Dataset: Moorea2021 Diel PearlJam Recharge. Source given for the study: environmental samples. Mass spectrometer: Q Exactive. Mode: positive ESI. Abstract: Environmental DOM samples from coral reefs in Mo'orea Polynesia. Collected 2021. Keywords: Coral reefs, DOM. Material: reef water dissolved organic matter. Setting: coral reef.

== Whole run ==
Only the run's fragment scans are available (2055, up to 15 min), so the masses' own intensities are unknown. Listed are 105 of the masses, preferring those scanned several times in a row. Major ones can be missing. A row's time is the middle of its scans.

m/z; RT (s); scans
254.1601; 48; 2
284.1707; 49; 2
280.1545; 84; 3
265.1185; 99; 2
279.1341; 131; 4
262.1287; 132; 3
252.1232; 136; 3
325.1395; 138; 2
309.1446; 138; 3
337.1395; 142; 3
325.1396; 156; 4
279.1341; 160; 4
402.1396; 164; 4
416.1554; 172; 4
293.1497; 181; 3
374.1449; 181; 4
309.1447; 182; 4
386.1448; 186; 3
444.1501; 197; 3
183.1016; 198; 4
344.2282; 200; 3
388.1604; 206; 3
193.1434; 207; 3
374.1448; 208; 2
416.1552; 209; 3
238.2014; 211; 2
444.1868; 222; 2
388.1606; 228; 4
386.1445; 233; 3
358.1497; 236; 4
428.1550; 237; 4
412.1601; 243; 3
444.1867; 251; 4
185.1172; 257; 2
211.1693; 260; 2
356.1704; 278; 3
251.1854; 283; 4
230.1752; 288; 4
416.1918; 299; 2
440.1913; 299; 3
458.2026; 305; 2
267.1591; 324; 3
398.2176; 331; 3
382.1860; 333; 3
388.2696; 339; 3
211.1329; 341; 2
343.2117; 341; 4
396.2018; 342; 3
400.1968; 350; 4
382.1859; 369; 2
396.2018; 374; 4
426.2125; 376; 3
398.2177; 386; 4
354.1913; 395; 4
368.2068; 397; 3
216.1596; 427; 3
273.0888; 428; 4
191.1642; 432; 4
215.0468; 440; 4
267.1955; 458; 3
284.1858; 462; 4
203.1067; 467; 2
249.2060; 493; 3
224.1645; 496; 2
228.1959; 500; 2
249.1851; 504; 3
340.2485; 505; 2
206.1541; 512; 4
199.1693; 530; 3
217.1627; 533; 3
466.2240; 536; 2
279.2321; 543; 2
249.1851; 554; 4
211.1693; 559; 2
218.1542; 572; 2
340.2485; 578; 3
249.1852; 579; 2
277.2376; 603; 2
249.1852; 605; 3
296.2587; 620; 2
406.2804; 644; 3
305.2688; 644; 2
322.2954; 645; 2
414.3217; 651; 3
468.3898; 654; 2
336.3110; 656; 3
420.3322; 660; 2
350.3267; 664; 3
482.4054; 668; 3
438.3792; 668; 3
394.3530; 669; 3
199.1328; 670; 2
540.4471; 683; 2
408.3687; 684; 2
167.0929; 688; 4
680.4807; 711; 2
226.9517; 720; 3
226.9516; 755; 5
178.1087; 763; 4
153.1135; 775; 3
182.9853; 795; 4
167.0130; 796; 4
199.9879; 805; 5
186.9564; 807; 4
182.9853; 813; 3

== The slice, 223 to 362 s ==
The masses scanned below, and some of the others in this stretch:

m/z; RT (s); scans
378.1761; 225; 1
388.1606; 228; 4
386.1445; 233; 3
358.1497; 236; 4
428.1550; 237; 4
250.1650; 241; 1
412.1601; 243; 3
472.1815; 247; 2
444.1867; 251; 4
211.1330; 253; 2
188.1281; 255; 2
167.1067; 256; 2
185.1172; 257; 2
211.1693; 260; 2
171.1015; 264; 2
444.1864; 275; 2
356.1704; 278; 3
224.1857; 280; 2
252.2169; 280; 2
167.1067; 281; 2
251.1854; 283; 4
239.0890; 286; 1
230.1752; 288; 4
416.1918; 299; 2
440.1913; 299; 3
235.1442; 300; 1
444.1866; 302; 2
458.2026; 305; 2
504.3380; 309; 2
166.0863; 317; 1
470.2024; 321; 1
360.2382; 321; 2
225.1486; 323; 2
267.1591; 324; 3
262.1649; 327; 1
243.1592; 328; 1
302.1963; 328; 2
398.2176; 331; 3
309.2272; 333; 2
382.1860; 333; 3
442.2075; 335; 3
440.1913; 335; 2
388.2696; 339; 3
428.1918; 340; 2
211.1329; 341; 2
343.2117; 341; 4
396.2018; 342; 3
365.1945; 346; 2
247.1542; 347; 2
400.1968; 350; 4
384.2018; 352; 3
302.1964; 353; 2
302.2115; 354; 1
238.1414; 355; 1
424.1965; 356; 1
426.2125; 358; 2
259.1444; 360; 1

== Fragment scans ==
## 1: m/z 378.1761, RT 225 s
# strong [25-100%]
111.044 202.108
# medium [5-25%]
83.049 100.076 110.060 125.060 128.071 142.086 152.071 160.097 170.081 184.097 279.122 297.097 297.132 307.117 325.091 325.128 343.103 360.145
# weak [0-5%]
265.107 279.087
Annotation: Ion formula probably C16H28NO9+.
Assigned peaks:
- 325.128: C16H21O7+ (loss of 2 H2O + NH3)
- 297.097: C14H17O7+
- 279.122: C15H19O5+
- 279.087: C14H15O6+
- 265.107: C14H17O5+
- 202.108: C9H16NO4+ (loss of C7H12O5)
- 184.097: C9H14NO3+ (loss of C7H14O6)
- 170.081: C8H12NO3+
- 160.097: C7H14NO3+
- 152.071: C8H10NO2+
- 142.086: C7H12NO2+
- 128.071: C6H10NO2+
- 125.060: C7H9O2+
- 111.044: C6H7O2+
- 110.060: C6H8NO+
- 100.076: C5H10NO+
- 83.049: C5H7O+

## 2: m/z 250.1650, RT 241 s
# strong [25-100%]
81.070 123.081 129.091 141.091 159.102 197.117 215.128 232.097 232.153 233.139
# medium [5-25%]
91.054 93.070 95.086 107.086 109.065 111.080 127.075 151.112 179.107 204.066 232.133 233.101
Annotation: The ion is C11H24NO5+.
Assigned peaks:
- 233.139: C11H21O5+ (loss of NH3)
- 215.128: C11H19O4+ (loss of H2O + NH3)
- 197.117: C11H17O3+ (loss of 2 H2O + NH3)
- 179.107: C11H15O2+
- 159.102: C8H15O3+ (loss of C3H9NO2)
- 151.112: C10H15O+
- 141.091: C8H13O2+
- 129.091: C7H13O2+ (loss of C4H11NO3)
- 127.075: C7H11O2+
- 123.081: C8H11O+
- 111.080: C7H11O+
- 109.065: C7H9O+
- 107.086: C8H11+
- 95.086: C7H11+
- 93.070: C7H9+
- 91.054: C7H7+
- 81.070: C6H9+

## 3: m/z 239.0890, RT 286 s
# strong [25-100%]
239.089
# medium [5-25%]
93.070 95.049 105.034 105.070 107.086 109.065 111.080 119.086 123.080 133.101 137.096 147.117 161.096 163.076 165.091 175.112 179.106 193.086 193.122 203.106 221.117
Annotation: The ion is C10H16NaO5+. Another ion of the same compound would help confirm this.
Assigned peaks:
- 239.089: C10H16NaO5+ (precursor)
- 165.091: C10H13O2+
- 163.076: C10H11O2+
- 137.096: C9H13O+ (loss of CH3NaO4)
- 123.080: C8H11O+ (loss of C2H5NaO4)
- 119.086: C9H11+
- 111.080: C7H11O+ (loss of C3H5NaO4)
- 109.065: C7H9O+ (loss of C3H7NaO4)
- 107.086: C8H11+ (loss of C2H5NaO5)
- 105.070: C8H9+
- 105.034: C7H5O+
- 95.049: C6H7O+ (loss of C4H9NaO4)
- 93.070: C7H9+ (loss of C3H7NaO5)

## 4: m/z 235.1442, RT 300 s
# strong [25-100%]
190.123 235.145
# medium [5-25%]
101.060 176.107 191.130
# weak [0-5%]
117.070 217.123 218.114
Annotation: Likely formula C13H18N2O2 ([M+H]+, ion C13H19N2O2+).
Assigned peaks:
- 235.145: C13H19N2O2+ (precursor)
- 190.123: C12H16NO+ (loss of CH3NO)
- 176.107: C11H14NO+ (loss of C2H5NO)
- 101.060: C5H9O2+ (loss of C8H10N2)

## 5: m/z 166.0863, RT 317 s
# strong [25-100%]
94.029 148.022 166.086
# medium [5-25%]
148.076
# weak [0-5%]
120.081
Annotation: The ion is C9H12NO2+.
Ranked candidates for C9H11NO2 [M+H]+:
- 3-propan-2-yl-3H-pyrrolo[1,2-c][1,3]oxazol-1-one, CC(C)C1OC(=O)c2cccn21: 0.10
- something else: 0.90
Assigned peaks:
- 166.086: C9H12NO2+ (precursor)
- 148.076: C9H10NO+ (loss of H2O)
- 120.081: C8H10N+ (loss of CH2O2)
- 94.029: C5H4NO+ (loss of C4H8O)

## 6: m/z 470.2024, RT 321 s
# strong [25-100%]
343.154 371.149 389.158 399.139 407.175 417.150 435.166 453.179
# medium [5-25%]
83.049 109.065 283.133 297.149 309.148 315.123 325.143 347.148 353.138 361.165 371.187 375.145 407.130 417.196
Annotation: Likely formula C22H28O10 ([M+NH4]+, ion C22H32NO10+).
Assigned peaks:
- 435.166: C22H27O9+ (loss of H2O + NH3)
- 375.145: C20H23O7+
- 371.149: C21H23O6+
- 361.165: C20H25O6+ (loss of C2H7NO4)
- 353.138: C21H21O5+
- 343.154: C20H23O5+
- 325.143: C20H21O4+
- 309.148: C20H21O3+
- 297.149: C19H21O3+
- 109.065: C7H9O+
- 83.049: C5H7O+

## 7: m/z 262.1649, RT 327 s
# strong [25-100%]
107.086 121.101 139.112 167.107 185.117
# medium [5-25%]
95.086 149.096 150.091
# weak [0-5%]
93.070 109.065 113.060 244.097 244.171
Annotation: Likely formula C12H20O5 ([M+NH4]+, ion C12H24NO5+).
Assigned peaks:
- 185.117: C10H17O3+ (loss of C2H7NO2)
- 167.107: C10H15O2+
- 150.091: C9H12NO+
- 149.096: C10H13O+
- 139.112: C9H15O+ (loss of C3H9NO4)
- 121.101: C9H13+
- 107.086: C8H11+
- 95.086: C7H11+ (loss of C5H13NO5)
- 93.070: C7H9+

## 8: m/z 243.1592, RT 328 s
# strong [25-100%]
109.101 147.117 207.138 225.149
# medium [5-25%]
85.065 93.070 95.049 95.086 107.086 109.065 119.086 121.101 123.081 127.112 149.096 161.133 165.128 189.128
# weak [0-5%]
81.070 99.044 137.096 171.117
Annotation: Level 3: related to the [M+H]+ ion of 12-hydroxyjasmonic acid, O=C(O)CC1CCC(=O)C1CC=CCCO, with +CH4 (+16.0313 Da). Likely C13H22O4, observed as [M+H]+. Treat the relationship as a lead only.
Assigned peaks:
- 225.149: C13H21O3+ (loss of H2O)
- 207.138: C13H19O2+ (loss of 2 H2O)
- 189.128: C13H17O+ (loss of 3 H2O)
- 165.128: C11H17O+ (loss of C2H6O3)
- 161.133: C12H17+
- 149.096: C10H13O+
- 147.117: C11H15+
- 137.096: C9H13O+ (loss of C4H10O3)
- 123.081: C8H11O+ (loss of C5H12O3)
- 121.101: C9H13+ (loss of C4H10O4)
- 119.086: C9H11+
- 109.101: C8H13+ (loss of C5H10O4)
- 109.065: C7H9O+ (loss of C6H14O3)
- 107.086: C8H11+ (loss of C5H12O4)
- 95.086: C7H11+ (loss of C6H12O4)
- 95.049: C6H7O+ (loss of C7H16O3)
- 93.070: C7H9+ (loss of C6H14O4)
- 85.065: C5H9O+ (loss of C8H14O3)
- 81.070: C6H9+ (loss of C7H14O4)

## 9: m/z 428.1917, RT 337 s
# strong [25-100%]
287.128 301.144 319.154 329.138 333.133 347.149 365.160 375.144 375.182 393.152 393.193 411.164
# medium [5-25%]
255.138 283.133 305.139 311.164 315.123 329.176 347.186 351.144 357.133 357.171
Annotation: Likely formula C20H26O9 ([M+NH4]+, ion C20H30NO9+).
Assigned peaks:
- 375.144: C20H23O7+ (loss of 2 H2O + NH3)
- 365.160: C19H25O7+ (loss of CH5NO2)
- 357.133: C20H21O6+
- 351.144: C18H23O7+ (loss of C2H7NO2)
- 347.149: C19H23O6+
- 333.133: C18H21O6+
- 329.138: C19H21O5+
- 319.154: C18H23O5+ (loss of C2H7NO4)
- 315.123: C18H19O5+
- 305.139: C17H21O5+ (loss of C3H9NO4)
- 301.144: C18H21O4+
- 287.128: C17H19O4+
- 283.133: C18H19O3+
- 255.138: C17H19O2+

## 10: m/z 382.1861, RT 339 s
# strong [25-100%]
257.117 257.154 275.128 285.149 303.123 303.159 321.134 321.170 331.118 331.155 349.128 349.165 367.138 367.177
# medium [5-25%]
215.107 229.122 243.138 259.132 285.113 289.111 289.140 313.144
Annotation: Ion formula probably C19H28NO7+.
Assigned peaks:
- 321.170: C18H25O5+ (loss of CH3NO2)
- 321.134: C17H21O6+ (loss of C2H7NO)
- 303.159: C18H23O4+ (loss of CH5NO3)
- 303.123: C17H19O5+
- 285.149: C18H21O3+
- 285.113: C17H17O4+
- 275.128: C16H19O4+ (loss of C3H9NO3)
- 259.132: C16H19O3+ (loss of C3H9NO4)
- 257.154: C17H21O2+ (loss of C2H7NO5)
- 257.117: C16H17O3+
- 243.138: C16H19O2+ (loss of C3H9NO5)
- 229.122: C15H17O2+ (loss of C4H11NO5)
- 215.107: C14H15O2+ (loss of C5H13NO5)

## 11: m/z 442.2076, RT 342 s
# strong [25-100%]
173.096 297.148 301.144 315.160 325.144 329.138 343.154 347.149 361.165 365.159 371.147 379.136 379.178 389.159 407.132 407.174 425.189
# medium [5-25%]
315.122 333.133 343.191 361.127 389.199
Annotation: Likely formula C21H28O9 ([M+NH4]+, ion C21H32NO9+).
Assigned peaks:
- 389.159: C21H25O7+ (loss of 2 H2O + NH3)
- 365.159: C19H25O7+ (loss of C2H7NO2)
- 361.165: C20H25O6+
- 347.149: C19H23O6+
- 343.154: C20H23O5+
- 333.133: C18H21O6+
- 329.138: C19H21O5+
- 325.144: C20H21O4+
- 315.160: C19H23O4+
- 315.122: C18H19O5+
- 301.144: C18H21O4+
- 297.148: C19H21O3+
- 173.096: C12H13O+

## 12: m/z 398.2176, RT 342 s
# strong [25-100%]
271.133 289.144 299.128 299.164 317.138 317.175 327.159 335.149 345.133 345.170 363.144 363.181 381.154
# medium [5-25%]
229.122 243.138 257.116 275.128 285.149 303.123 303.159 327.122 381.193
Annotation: Likely formula C20H28O7 ([M+NH4]+, ion C20H32NO7+).
Assigned peaks:
- 381.193: C20H29O7+ (loss of NH3)
- 363.181: C20H27O6+ (loss of H2O + NH3)
- 345.170: C20H25O5+ (loss of 2 H2O + NH3)
- 335.149: C18H23O6+
- 327.159: C20H23O4+
- 317.175: C19H25O4+
- 317.138: C18H21O5+
- 303.159: C18H23O4+
- 303.123: C17H19O5+
- 299.164: C19H23O3+
- 299.128: C18H19O4+
- 289.144: C17H21O4+
- 285.149: C18H21O3+
- 271.133: C17H19O3+

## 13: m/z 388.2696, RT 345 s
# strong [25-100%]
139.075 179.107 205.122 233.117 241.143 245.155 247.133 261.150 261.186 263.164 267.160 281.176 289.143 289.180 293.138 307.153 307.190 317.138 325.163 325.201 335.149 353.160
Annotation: Ion formula probably C20H38NO6+. Much of the strong signal is not assigned to this ion.

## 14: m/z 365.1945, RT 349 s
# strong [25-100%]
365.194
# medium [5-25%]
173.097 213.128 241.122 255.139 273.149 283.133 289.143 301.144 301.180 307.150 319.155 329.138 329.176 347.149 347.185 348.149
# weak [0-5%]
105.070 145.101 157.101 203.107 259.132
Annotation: The ion is C18H30NaO6+. This scan alone may not settle the call.

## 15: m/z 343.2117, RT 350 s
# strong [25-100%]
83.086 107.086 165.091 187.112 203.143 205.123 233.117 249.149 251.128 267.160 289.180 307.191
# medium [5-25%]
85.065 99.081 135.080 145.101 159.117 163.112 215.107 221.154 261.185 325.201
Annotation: Ion formula probably C18H31O6+.
Assigned peaks:
- 325.201: C18H29O5+ (loss of H2O)
- 307.191: C18H27O4+ (loss of 2 H2O)
- 289.180: C18H25O3+ (loss of 3 H2O)
- 267.160: C15H23O4+ (loss of C3H8O2)
- 261.185: C17H25O2+
- 249.149: C15H21O3+
- 221.154: C14H21O2+ (loss of C4H10O4)
- 187.112: C13H15O+
- 165.091: C10H13O2+ (loss of C8H18O4)
- 163.112: C11H15O+ (loss of C7H16O5)
- 159.117: C12H15+
- 145.101: C11H13+
- 135.080: C9H11O+
- 107.086: C8H11+
- 99.081: C6H11O+
- 85.065: C5H9O+
- 83.086: C6H11+

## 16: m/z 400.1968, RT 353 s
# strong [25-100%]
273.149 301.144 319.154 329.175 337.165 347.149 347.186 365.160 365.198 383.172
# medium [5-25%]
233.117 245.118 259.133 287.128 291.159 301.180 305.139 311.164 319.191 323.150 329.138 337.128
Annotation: Likely formula C19H26O8 ([M+NH4]+, ion C19H30NO8+).
Assigned peaks:
- 365.160: C19H25O7+ (loss of H2O + NH3)
- 347.149: C19H23O6+ (loss of 2 H2O + NH3)
- 337.165: C18H25O6+ (loss of CH5NO2)
- 337.128: C17H21O7+
- 329.138: C19H21O5+
- 323.150: C17H23O6+ (loss of C2H7NO2)
- 319.154: C18H23O5+
- 305.139: C17H21O5+
- 301.144: C18H21O4+
- 291.159: C17H23O4+ (loss of C2H7NO4)
- 287.128: C17H19O4+
- 273.149: C17H21O3+
- 259.133: C16H19O3+
- 233.117: C14H17O3+ (loss of C5H13NO5)

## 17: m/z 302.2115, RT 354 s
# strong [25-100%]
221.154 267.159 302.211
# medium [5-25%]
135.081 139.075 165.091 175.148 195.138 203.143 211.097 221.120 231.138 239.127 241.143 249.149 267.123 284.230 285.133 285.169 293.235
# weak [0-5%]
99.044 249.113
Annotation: Ion formula probably C19H28NO2+. This scan alone may not settle the call.

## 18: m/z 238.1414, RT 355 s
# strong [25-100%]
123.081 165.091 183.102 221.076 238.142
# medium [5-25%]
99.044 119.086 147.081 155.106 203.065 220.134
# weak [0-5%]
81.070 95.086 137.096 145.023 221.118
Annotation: The ion is C11H21NNaO3+. Another ion of the same compound would help confirm this.
Assigned peaks:
- 238.142: C11H21NNaO3+ (precursor)
- 183.102: C10H15O3+
- 165.091: C10H13O2+
- 155.106: C9H15O2+ (loss of C2H6NNaO)
- 147.081: C10H11O+
- 137.096: C9H13O+
- 123.081: C8H11O+
- 119.086: C9H11+
- 99.044: C5H7O2+ (loss of C6H14NNaO)
- 95.086: C7H11+ (loss of C4H10NNaO3)

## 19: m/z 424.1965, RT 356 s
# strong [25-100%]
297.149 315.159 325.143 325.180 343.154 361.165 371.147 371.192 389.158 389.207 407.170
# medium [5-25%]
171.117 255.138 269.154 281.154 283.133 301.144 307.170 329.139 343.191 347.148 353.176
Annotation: Likely formula C21H26O8 ([M+NH4]+, ion C21H30NO8+).
Assigned peaks:
- 407.170: C21H27O8+ (loss of NH3)
- 361.165: C20H25O6+ (loss of CH5NO2)
- 343.154: C20H23O5+
- 329.139: C19H21O5+
- 325.143: C20H21O4+
- 315.159: C19H23O4+ (loss of C2H7NO4)
- 301.144: C18H21O4+ (loss of C3H9NO4)
- 297.149: C19H21O3+
- 283.133: C18H19O3+
- 281.154: C19H21O2+
- 269.154: C18H21O2+ (loss of C3H9NO6)
- 255.138: C17H19O2+ (loss of C4H11NO6)
- 171.117: C13H15+

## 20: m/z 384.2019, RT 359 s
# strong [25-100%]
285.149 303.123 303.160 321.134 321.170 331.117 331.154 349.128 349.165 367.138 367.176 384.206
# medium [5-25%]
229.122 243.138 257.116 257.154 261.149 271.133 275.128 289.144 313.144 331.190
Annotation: Losses from the precursor: NH3 to 367.176, H2O + NH3 to 349.165. Candidate ion formulas, none certain: C19H30NO7+, score 0.81. The first would be C19H26O7 as [M+NH4]+. Under C19H30NO7+: fragments: 367.176 C19H27O7+, 349.165 C19H25O6+, 331.154 C19H23O5+, 321.170 C18H25O5+, 321.134 C17H21O6+, 313.144 C19H21O4+, 303.160 C18H23O4+, 303.123 C17H19O5+, 289.144 C17H21O4+, 285.149 C18H21O3+, 275.128 C16H19O4+, 271.133 C17H19O3+, 261.149 C16H21O3+, 257.154 C17H21O2+, 243.138 C16H19O2+.

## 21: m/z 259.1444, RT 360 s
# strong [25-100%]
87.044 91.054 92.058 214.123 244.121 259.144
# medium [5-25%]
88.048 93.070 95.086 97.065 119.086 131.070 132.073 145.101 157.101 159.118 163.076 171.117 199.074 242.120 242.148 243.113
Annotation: The ion is C15H19N2O2+.
Assigned peaks:
- 259.144: C15H19N2O2+ (precursor)
- 244.121: C14H16N2O2+•
- 243.113: C14H15N2O2+ (loss of CH4)
- 214.123: C14H16NO+ (loss of CH3NO)
- 171.117: C13H15+ (loss of C2H4N2O2)
- 163.076: C10H11O2+ (loss of C5H8N2)
- 159.118: C12H15+ (loss of C3H4N2O2)
- 157.101: C12H13+ (loss of C3H6N2O2)
- 145.101: C11H13+ (loss of C4H6N2O2)
- 119.086: C9H11+ (loss of C6H8N2O2)
- 97.065: C6H9O+ (loss of C9H10N2O)
- 95.086: C7H11+ (loss of C8H8N2O2)
- 93.070: C7H9+ (loss of C8H10N2O2)
- 91.054: C7H7+ (loss of C8H12N2O2)
- 87.044: C4H7O2+ (loss of C11H12N2)

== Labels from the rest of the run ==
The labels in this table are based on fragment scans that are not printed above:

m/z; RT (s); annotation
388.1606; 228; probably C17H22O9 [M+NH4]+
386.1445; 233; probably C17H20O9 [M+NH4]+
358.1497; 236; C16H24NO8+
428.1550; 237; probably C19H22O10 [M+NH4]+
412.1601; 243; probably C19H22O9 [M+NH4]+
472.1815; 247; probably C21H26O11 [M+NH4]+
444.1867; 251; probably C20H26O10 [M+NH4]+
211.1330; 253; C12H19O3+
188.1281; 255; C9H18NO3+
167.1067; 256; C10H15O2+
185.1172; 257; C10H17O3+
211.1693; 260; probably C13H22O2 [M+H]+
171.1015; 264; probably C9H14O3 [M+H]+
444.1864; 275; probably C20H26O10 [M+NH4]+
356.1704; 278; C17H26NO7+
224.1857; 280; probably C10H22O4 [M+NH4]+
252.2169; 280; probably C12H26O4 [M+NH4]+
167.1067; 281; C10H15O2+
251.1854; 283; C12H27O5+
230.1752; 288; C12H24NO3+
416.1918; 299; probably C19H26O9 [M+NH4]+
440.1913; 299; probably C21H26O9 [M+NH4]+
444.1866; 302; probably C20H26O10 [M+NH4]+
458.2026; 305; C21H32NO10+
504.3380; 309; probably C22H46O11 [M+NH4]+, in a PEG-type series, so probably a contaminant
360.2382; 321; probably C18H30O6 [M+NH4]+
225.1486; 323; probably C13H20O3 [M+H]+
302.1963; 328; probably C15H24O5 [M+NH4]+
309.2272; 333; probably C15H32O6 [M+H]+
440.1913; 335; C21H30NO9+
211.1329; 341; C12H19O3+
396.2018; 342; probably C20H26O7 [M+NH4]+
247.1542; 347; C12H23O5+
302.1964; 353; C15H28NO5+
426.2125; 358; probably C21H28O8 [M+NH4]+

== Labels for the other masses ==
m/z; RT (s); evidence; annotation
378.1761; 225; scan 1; tentatively C16H28NO9+
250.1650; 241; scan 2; C11H24NO5+
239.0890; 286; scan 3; probably C10H16NaO5+
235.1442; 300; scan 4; probably C13H18N2O2 [M+H]+
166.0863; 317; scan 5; C9H12NO2+
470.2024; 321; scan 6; probably C22H28O10 [M+NH4]+
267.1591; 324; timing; probably [M+H-H2O]+ of the molecule that gives 302.1963 (C15H24O5)
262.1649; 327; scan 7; probably C12H20O5 [M+NH4]+
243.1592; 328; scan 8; probably C13H22O4 [M+H]+
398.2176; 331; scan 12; probably C20H28O7 [M+NH4]+
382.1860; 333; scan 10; tentatively C19H28NO7+
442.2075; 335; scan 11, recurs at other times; probably C21H28O9 [M+NH4]+ (perhaps background, or a peak's tail)
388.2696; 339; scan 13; tentatively C20H38NO6+ (the spectrum may be mixed)
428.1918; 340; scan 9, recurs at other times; probably C20H26O9 [M+NH4]+ (perhaps background, or a peak's tail)
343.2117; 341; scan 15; tentatively C18H31O6+
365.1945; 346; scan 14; probably C18H30NaO6+
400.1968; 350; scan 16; probably C19H26O8 [M+NH4]+
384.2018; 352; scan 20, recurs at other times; no label (perhaps background, or a peak's tail)
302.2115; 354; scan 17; tentatively C19H28NO2+
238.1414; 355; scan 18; probably C11H21NNaO3+
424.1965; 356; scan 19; probably C21H26O8 [M+NH4]+
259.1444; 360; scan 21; C15H19N2O2+

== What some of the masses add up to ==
- At 328 s, 2 masses probably come from one molecule, C15H24O5: 302.1963 [M+NH4]+ and 267.1591 [M+H-H2O]+.